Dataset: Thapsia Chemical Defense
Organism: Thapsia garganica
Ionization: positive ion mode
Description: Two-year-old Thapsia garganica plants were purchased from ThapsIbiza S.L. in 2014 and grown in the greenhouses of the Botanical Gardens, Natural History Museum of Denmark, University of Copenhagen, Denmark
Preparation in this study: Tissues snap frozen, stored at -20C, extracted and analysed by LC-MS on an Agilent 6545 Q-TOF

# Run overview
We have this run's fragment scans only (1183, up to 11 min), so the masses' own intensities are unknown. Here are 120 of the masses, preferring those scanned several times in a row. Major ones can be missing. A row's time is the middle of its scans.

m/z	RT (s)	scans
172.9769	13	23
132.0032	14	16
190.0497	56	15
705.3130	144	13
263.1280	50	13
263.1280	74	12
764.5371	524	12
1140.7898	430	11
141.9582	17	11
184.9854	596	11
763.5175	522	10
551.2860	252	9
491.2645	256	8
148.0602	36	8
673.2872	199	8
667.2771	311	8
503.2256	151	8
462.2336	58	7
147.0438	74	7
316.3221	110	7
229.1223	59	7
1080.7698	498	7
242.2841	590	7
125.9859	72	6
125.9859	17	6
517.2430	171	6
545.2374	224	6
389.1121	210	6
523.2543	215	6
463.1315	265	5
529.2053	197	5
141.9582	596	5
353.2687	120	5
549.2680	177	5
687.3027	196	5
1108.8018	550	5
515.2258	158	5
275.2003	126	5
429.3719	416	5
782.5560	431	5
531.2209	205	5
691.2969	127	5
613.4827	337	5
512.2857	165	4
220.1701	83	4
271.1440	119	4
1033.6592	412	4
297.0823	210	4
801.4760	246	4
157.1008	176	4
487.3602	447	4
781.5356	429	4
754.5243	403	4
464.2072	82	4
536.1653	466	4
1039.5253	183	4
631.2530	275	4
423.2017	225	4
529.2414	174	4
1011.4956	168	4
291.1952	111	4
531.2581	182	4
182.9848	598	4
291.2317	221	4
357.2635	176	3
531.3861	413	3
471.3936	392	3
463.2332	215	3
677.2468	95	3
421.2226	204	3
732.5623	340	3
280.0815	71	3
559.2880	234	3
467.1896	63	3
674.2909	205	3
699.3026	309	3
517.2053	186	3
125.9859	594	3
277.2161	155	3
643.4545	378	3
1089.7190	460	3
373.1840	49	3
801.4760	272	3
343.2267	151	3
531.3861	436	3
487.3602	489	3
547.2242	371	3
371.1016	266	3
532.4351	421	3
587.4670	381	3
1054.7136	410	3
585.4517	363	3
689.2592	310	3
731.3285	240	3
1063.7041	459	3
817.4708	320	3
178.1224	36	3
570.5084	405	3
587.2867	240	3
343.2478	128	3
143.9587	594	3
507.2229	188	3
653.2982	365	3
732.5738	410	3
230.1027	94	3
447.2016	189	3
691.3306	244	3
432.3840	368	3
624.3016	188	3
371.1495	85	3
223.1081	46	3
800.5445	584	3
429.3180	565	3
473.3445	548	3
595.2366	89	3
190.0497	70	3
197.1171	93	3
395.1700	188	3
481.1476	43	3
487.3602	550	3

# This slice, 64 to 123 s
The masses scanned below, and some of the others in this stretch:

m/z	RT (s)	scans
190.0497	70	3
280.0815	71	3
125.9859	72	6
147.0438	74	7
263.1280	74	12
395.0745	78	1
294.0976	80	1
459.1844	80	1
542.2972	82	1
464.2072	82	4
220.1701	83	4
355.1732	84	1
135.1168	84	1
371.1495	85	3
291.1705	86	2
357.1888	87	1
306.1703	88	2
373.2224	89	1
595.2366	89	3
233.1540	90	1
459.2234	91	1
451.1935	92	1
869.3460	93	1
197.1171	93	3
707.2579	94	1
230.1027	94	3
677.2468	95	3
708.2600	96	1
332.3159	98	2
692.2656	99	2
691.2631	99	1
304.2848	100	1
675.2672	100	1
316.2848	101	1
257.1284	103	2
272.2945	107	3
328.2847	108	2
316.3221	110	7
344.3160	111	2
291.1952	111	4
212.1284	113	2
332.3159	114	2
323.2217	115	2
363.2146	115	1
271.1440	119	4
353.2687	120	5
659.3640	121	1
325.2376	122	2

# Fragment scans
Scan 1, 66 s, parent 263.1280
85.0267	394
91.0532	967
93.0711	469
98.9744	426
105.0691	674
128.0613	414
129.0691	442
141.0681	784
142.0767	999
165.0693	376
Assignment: Small ions: 129.0691 C10H9+, 105.0691 C8H9+. No formula scored well. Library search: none.

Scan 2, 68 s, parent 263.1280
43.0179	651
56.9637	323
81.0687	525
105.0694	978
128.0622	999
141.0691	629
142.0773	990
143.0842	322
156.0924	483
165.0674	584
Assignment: Small ions: 141.0691 C11H9+, 105.0694 C8H9+, 43.0179 C2H3O+. No formula scored well. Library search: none.

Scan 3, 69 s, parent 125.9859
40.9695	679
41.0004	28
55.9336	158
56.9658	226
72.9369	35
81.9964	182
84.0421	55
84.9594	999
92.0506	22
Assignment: Reads as inorganic or metal-containing ion. Confidence 0.80.

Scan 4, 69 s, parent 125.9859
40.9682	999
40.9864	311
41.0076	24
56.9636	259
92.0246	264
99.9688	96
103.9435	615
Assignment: Reads as inorganic or metal-containing ion. This scan alone may not settle the call. Confidence 0.54.

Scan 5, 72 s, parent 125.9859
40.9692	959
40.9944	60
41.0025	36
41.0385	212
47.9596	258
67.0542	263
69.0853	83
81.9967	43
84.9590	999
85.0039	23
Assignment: Reads as inorganic or metal-containing ion. This scan alone may not settle the call. Confidence 0.77.

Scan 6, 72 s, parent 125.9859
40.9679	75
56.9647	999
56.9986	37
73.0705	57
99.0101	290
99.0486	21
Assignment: Reads as inorganic or metal-containing ion. This scan alone may not settle the call. Confidence 0.72.

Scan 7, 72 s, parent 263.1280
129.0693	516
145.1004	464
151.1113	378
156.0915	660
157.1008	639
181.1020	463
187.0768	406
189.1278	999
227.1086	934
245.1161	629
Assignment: C15H19O4+; most likely C15H18O4 as [M+H]+. No structure assigned. Confidence 0.84.
Assigned peaks: 245.1161: C15H17O3+; 189.1278: C13H17O+; 157.1008: C12H13+; 151.1113: C10H15O+; 145.1004: C11H13+; 129.0693: C10H9+

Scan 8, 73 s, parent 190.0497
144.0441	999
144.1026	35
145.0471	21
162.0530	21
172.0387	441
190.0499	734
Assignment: Likely Kynurenic acid, O=C(O)c1cc(=O)c2ccccc2[nH]1 (C10H7NO3, [M+H]+). Confidence 0.78.
Candidates for C10H7NO3 [M+H]+, with the chance of each: Kynurenic acid, O=C(O)c1cc(=O)c2ccccc2[nH]1: 78%; 8-hydroxy-2-quinolinecarboxylic acid, O=C(O)c1ccc2cccc(O)c2n1: 4%; not listed: 18%
Assigned peaks: 190.0499: C10H8NO3+ (precursor); 172.0387: C10H6NO2+; 144.0441: C9H6NO+

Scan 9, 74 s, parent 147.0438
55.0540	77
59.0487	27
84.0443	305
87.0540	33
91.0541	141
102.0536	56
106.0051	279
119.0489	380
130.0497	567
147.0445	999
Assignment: The ion is C9H7O2+.

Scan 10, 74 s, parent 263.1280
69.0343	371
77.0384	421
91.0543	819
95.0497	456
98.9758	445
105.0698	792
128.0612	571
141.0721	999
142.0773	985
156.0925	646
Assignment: C15H19O4+; most likely C15H18O4 as [M+H]+. No structure assigned. Confidence 0.93. Class: Prenol lipids.
Assigned peaks: 156.0925: C12H12+•; 142.0773: C11H10+•; 128.0612: C10H8+•; 105.0698: C8H9+; 95.0497: C6H7O+; 91.0543: C7H7+; 77.0384: C6H5+; 69.0343: C4H5O+

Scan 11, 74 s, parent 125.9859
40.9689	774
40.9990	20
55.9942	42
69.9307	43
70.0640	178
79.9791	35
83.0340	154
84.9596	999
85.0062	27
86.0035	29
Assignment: Reads as inorganic or metal-containing ion. Confidence 0.80.

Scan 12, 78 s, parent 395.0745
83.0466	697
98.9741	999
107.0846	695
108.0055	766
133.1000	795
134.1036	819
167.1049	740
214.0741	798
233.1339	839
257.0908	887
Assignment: Tentative composition C16H20KO9+. This ion alone may not settle the call. Some main peaks are unassigned, so the spectrum may be mixed.

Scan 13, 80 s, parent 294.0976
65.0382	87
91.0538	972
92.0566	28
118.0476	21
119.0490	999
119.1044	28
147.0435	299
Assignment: Tentative composition C14H16NO6+. Confidence 0.88.
Assigned peaks: 147.0435: C9H7O2+; 119.0490: C8H7O+; 91.0538: C7H7+; 65.0382: C5H5+

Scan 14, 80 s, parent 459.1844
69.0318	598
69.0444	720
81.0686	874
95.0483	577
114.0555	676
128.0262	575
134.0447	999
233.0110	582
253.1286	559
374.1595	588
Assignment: Small ions: 114.0555 C5H8NO2+, 69.0444 C3H5N2+. No formula scored well. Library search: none.

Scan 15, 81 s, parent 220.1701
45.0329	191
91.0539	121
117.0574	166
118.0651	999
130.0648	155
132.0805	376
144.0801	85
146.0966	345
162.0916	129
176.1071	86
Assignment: C14H22NO+; most likely C14H21NO as [M+H]+. No structure assigned. Confidence 0.75.
Assigned peaks: 176.1071: C11H14NO+; 162.0916: C10H12NO+; 146.0966: C10H12N+; 132.0805: C9H10N+; 118.0651: C8H8N+; 117.0574: C8H7N+•; 91.0539: C7H7+; 45.0329: C2H5O+

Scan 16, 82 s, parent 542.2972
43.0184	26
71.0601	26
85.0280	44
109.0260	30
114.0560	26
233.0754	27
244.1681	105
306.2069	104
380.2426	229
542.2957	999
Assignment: Precursor loses C6H10O5 to 380.2426. Small ions: 85.0280 C4H5O2+, 71.0601 C3H7N2+, 43.0184 C2H3O+. No formula scored well. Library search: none.

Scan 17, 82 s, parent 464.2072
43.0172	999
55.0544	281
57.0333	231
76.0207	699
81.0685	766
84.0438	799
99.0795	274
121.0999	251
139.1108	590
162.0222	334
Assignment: Tentative composition C19H34N3O8S+. Confidence 0.58.
Candidates for C19H33N3O8S [M+H]+, with the chance of each: GSHNA, CCCCCC1OC(O)CC1SCC(NC(=O)CCC(N)C(=O)O)C(=O)NCC(=O)O: 38%; not listed: 62%
Assigned peaks: 162.0222: C5H8NO3S+; 139.1108: C9H15O+; 121.0999: C9H13+; 99.0795: C6H11O+; 84.0438: C4H6NO+; 81.0685: C6H9+; 76.0207: C2H6NS+; 57.0333: C3H5O+; 55.0544: C4H7+; 43.0172: C2H3O+

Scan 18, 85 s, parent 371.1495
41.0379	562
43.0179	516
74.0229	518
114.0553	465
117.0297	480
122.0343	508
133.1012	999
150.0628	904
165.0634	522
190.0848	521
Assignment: Small ions: 133.1012 C10H13+, 114.0553 C5H8NO2+, 74.0229 C2H4NO2+, 43.0179 C2H3O+, 41.0379 C3H5+. No formula scored well. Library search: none.

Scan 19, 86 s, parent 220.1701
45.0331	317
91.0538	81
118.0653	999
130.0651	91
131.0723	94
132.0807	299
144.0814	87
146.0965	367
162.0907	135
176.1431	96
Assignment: C14H22NO+; most likely C14H21NO as [M+H]+. No structure assigned. Confidence 0.75.
Assigned peaks: 176.1431: C12H18N+; 162.0907: C10H12NO+; 146.0965: C10H12N+; 132.0807: C9H10N+; 118.0653: C8H8N+; 91.0538: C7H7+; 45.0331: C2H5O+

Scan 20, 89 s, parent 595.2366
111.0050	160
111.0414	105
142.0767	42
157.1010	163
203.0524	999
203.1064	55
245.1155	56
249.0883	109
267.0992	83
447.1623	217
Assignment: C27H40NaO13+; most likely C27H40O13 as [M+Na]+. No structure assigned. Confidence 0.84.
Assigned peaks: 447.1623: C21H28NaO9+; 249.0883: C15H14NaO2+; 203.1064: C13H15O2+; 203.0524: C6H12NaO6+; 157.1010: C12H13+; 111.0414: C4H8NaO2+; 111.0050: C3H4NaO3+

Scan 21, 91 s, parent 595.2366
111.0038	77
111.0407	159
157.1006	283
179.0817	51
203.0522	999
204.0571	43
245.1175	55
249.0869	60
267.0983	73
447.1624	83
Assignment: C27H40NaO13+; most likely C27H40O13 as [M+Na]+. No structure assigned. Confidence 0.83. Class: Prenol lipids.
Assigned peaks: 447.1624: C21H28NaO9+; 267.0983: C15H16NaO3+; 249.0869: C15H14NaO2+; 245.1175: C15H17O3+; 203.0522: C6H12NaO6+; 157.1006: C12H13+; 111.0407: C4H8NaO2+; 111.0038: C3H4NaO3+

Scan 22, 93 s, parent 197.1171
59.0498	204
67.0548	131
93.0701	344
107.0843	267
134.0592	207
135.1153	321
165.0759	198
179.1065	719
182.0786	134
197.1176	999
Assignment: Tentatively Loliolide, CC1(C)CC(O)CC2(C)OC(=O)C=C12 (C11H16O3, [M+H]+). Confidence 0.58.
Candidates for C11H16O3 [M+H]+, with the chance of each: Loliolide, CC1(C)CC(O)CC2(C)OC(=O)C=C12: 58%; CC12CCC(O)C(C)(C)C1=CC(=O)O2 (in silico): 3%; not listed: 39%
Assigned peaks: 197.1176: C11H17O3+ (precursor); 179.1065: C11H15O2+; 135.1153: C10H15+; 107.0843: C8H11+; 93.0701: C7H9+; 67.0548: C5H7+; 59.0498: C3H7O+

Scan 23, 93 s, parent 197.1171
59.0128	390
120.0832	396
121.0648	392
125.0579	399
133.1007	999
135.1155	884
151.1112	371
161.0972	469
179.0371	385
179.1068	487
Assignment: Likely Loliolide, CC1(C)CC(O)CC2(C)OC(=O)C=C12 (C11H16O3, [M+H]+). Confidence 0.78.
Candidates for C11H16O3 [M+H]+, with the chance of each: Loliolide, CC1(C)CC(O)CC2(C)OC(=O)C=C12: 78%; not listed: 22%
Assigned peaks: 179.1068: C11H15O2+; 151.1112: C10H15O+; 135.1155: C10H15+; 133.1007: C10H13+; 121.0648: C8H9O+; 59.0128: C2H3O2+

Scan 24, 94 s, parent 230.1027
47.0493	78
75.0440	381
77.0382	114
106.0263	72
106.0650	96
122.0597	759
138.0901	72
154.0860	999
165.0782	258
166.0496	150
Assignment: Tentative composition C10H16NO5+. Confidence 0.51.
Assigned peaks: 166.0496: C8H8NO3+; 165.0782: C9H11NO2+•; 154.0860: C8H12NO2+; 138.0901: C8H12NO+; 122.0597: C7H8NO+; 106.0650: C7H8N+; 77.0382: C6H5+; 75.0440: C3H7O2+; 47.0493: C2H7O+

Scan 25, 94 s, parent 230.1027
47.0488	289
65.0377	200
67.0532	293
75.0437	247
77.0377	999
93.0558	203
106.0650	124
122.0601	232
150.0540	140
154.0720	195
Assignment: C10H16NO5+; most likely C10H15NO5 as [M+H]+. No structure assigned. Confidence 0.78.
Assigned peaks: 150.0540: C8H8NO2+; 122.0601: C7H8NO+; 106.0650: C7H8N+; 93.0558: C6H7N+•; 77.0377: C6H5+; 75.0437: C3H7O2+; 67.0532: C5H7+; 65.0377: C5H5+; 47.0488: C2H7O+

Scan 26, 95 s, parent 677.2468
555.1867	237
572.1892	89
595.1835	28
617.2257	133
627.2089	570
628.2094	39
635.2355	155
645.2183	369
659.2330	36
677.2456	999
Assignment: Precursor loses CH4O to 645.2183, C2H2O to 635.2355, C2H4O2 to 617.2257. No formula scored well. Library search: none.

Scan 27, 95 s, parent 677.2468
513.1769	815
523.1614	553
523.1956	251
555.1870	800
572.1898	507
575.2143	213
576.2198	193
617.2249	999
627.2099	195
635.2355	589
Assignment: Precursor loses C2H2O to 635.2355, C2H4O2 to 617.2249. Tentative formulas, best first: C33H41O15+ 0.59. The first would be C33H40O15 as [M+H]+. Under C33H41O15+: assigned ions: 635.2355 C31H39O14+, 627.2099 C32H35O13+, 617.2249 C31H37O13+, 575.2143 C29H35O12+, 555.1870 C29H31O11+, 523.1956 C29H31O9+, 523.1614 C21H31O15+. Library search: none.

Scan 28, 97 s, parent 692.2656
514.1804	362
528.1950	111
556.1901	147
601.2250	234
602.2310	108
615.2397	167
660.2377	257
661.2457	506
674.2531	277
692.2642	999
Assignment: Precursor loses H2O to 674.2531, CH4O to 660.2377. Tentative formulas, best first: C32H42N3O14+ 0.34. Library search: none.

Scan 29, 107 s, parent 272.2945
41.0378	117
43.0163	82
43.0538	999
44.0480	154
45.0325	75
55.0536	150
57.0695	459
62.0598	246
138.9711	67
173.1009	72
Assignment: C17H38NO+; most likely C17H37NO as [M+H]+. No structure assigned. Confidence 0.88.
Candidates for C17H37NO [M+H]+, with the chance of each: CCCCCCCCCCCCCC(C)NCCO (in silico): 10%; not listed: 90%
Assigned peaks: 62.0598: C2H8NO+; 57.0695: C4H9+; 55.0536: C4H7+; 45.0325: C2H5O+; 43.0538: C3H7+; 41.0378: C3H5+

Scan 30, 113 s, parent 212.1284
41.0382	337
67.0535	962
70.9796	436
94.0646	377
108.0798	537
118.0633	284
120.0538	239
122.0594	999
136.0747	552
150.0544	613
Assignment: C11H18NO3+; most likely C11H17NO3 as [M+H]+. No structure assigned. Confidence 0.83.
Assigned peaks: 150.0544: C8H8NO2+; 136.0747: C8H10NO+; 122.0594: C7H8NO+; 108.0798: C7H10N+; 94.0646: C6H8N+; 67.0535: C5H7+; 41.0382: C3H5+

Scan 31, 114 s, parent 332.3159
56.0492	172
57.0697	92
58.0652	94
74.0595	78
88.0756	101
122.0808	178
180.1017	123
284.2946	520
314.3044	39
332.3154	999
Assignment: C19H42NO3+; most likely C19H41NO3 as [M+H]+. No structure assigned. Confidence 0.82.
Candidates for C19H41NO3 [M+H]+, with the chance of each: CCCCCCCCCCCCCCC[N+]([O-])(CCO)CCO (in silico): 21%; not listed: 79%
Assigned peaks: 332.3154: C19H42NO3+ (precursor); 314.3044: C19H40NO2+; 284.2946: C18H38NO+; 122.0808: C4H12NO3+; 88.0756: C4H10NO+; 74.0595: C3H8NO+; 58.0652: C3H8N+; 57.0697: C4H9+; 56.0492: C3H6N+

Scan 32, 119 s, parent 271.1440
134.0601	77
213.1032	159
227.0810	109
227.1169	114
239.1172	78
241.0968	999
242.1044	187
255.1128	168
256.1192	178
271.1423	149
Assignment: C16H19N2O2+; most likely C16H18N2O2 as [M+H]+. No structure assigned. Confidence 0.85.
Assigned peaks: 271.1423: C16H19N2O2+ (precursor); 256.1192: C15H16N2O2+•; 255.1128: C15H15N2O2+; 242.1044: C14H14N2O2+•; 241.0968: C14H13N2O2+; 239.1172: C15H15N2O+; 227.1169: C14H15N2O+; 227.0810: C13H11N2O2+; 213.1032: C13H13N2O+; 134.0601: C8H8NO+

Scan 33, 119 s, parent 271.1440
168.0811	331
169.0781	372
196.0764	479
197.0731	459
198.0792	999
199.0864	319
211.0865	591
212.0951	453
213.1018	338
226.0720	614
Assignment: Tentative composition C16H19N2O2+. Confidence 0.59.
Candidates for C16H18N2O2 [M+H]+, with the chance of each: CC1OC1C(=O)Nc1ccc2cc(N(C)C)ccc2c1: 9%; CC12CCC(C(=O)n3c1nc1ccccc13)C(C)(C)O2: 3%; 4,5-dimethoxy-2-propan-2-yl-3H-benzo[e]benzimidazole, COc1c(OC)c2[nH]c(C(C)C)nc2c2ccccc12: 3%; not listed: 85%
Assigned peaks: 213.1018: C13H13N2O+; 212.0951: C13H12N2O+•; 211.0865: C13H11N2O+; 199.0864: C12H11N2O+; 198.0792: C12H10N2O+•; 196.0764: C13H10NO+; 168.0811: C12H10N+

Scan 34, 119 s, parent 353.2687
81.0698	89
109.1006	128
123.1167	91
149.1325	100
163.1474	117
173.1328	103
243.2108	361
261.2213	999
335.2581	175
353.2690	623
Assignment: A weak lead: MG 18:3, C21H36O4, [M+H]+. Confidence 0.52.
Assigned peaks: 353.2690: C21H37O4+ (precursor); 335.2581: C21H35O3+; 261.2213: C18H29O+; 243.2108: C18H27+; 173.1328: C13H17+; 163.1474: C12H19+; 149.1325: C11H17+; 123.1167: C9H15+; 109.1006: C8H13+; 81.0698: C6H9+

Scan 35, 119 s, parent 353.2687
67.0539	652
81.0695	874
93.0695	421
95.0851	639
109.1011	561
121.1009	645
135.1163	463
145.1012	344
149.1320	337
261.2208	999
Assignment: A weak lead: MG 18:3, C21H36O4, [M+H]+. Confidence 0.57.
Assigned peaks: 261.2208: C18H29O+; 149.1320: C11H17+; 145.1012: C11H13+; 135.1163: C10H15+; 121.1009: C9H13+; 109.1011: C8H13+; 95.0851: C7H11+; 93.0695: C7H9+; 81.0695: C6H9+; 67.0539: C5H7+

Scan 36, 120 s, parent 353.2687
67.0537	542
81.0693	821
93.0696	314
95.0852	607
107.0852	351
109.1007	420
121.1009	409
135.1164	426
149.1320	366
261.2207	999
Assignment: A weak lead: MG 18:3, C21H36O4, [M+H]+. Confidence 0.57.
Assigned peaks: 261.2207: C18H29O+; 149.1320: C11H17+; 135.1164: C10H15+; 121.1009: C9H13+; 109.1007: C8H13+; 107.0852: C8H11+; 95.0852: C7H11+; 93.0696: C7H9+; 81.0693: C6H9+; 67.0537: C5H7+

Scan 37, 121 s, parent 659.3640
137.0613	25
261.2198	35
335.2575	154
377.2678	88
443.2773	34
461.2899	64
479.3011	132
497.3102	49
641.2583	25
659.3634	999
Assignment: Tentative composition C33H55O13+. Confidence 0.59.
Assigned peaks: 659.3634: C33H55O13+ (precursor); 497.3102: C27H45O8+; 479.3011: C27H43O7+; 461.2899: C27H41O6+; 377.2678: C23H37O4+; 335.2575: C21H35O3+; 261.2198: C18H29O+

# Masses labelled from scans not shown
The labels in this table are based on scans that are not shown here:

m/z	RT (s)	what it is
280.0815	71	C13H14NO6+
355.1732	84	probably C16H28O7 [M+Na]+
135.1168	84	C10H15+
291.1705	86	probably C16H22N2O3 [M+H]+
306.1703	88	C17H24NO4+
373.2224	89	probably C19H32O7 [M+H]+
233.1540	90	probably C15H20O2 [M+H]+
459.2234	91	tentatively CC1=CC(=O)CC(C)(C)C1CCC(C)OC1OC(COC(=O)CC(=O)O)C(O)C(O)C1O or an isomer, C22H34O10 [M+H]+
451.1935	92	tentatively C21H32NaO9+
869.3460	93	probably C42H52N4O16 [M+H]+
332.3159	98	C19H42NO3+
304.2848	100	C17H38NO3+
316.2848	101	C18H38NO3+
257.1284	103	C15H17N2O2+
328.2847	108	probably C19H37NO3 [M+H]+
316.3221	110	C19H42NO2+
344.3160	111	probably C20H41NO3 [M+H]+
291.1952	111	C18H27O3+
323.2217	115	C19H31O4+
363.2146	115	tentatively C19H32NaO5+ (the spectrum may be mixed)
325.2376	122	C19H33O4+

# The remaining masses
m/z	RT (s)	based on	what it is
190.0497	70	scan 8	likely Kynurenic acid, C10H7NO3 [M+H]+
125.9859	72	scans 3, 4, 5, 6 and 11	probably an inorganic or metal-containing ion
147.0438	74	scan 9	probably C9H7O2+
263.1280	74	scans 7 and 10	probably C15H18O4 [M+H]+
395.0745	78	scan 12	tentatively C16H20KO9+ (the spectrum may be mixed)
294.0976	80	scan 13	tentatively C14H16NO6+
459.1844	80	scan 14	not assigned
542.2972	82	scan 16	not assigned
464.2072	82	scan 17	tentatively C19H34N3O8S+
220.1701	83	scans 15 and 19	probably C14H21NO [M+H]+
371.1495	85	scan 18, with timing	probably [M+K]+ of the molecule that gives 355.1732 (C16H28O7)
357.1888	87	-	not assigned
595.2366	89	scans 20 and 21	probably C27H40O13 [M+Na]+
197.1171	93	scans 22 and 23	likely Loliolide, C11H16O3 [M+H]+
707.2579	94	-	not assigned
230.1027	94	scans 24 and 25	probably C10H15NO5 [M+H]+
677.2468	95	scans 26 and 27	not assigned
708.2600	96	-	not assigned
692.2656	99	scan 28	not assigned
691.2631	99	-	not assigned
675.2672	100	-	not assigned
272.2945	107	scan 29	probably C17H37NO [M+H]+
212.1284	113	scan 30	probably C11H17NO3 [M+H]+
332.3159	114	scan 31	probably C19H41NO3 [M+H]+
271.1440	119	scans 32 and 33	probably C16H18N2O2 [M+H]+
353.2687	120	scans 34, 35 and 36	tentatively MG 18:3, C21H36O4 [M+H]+
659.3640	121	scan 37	tentatively C33H55O13+

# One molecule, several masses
- At 84 s, 2 masses probably come from one molecule, C16H28O7: 355.1732 [M+Na]+ and 371.1495 [M+K]+.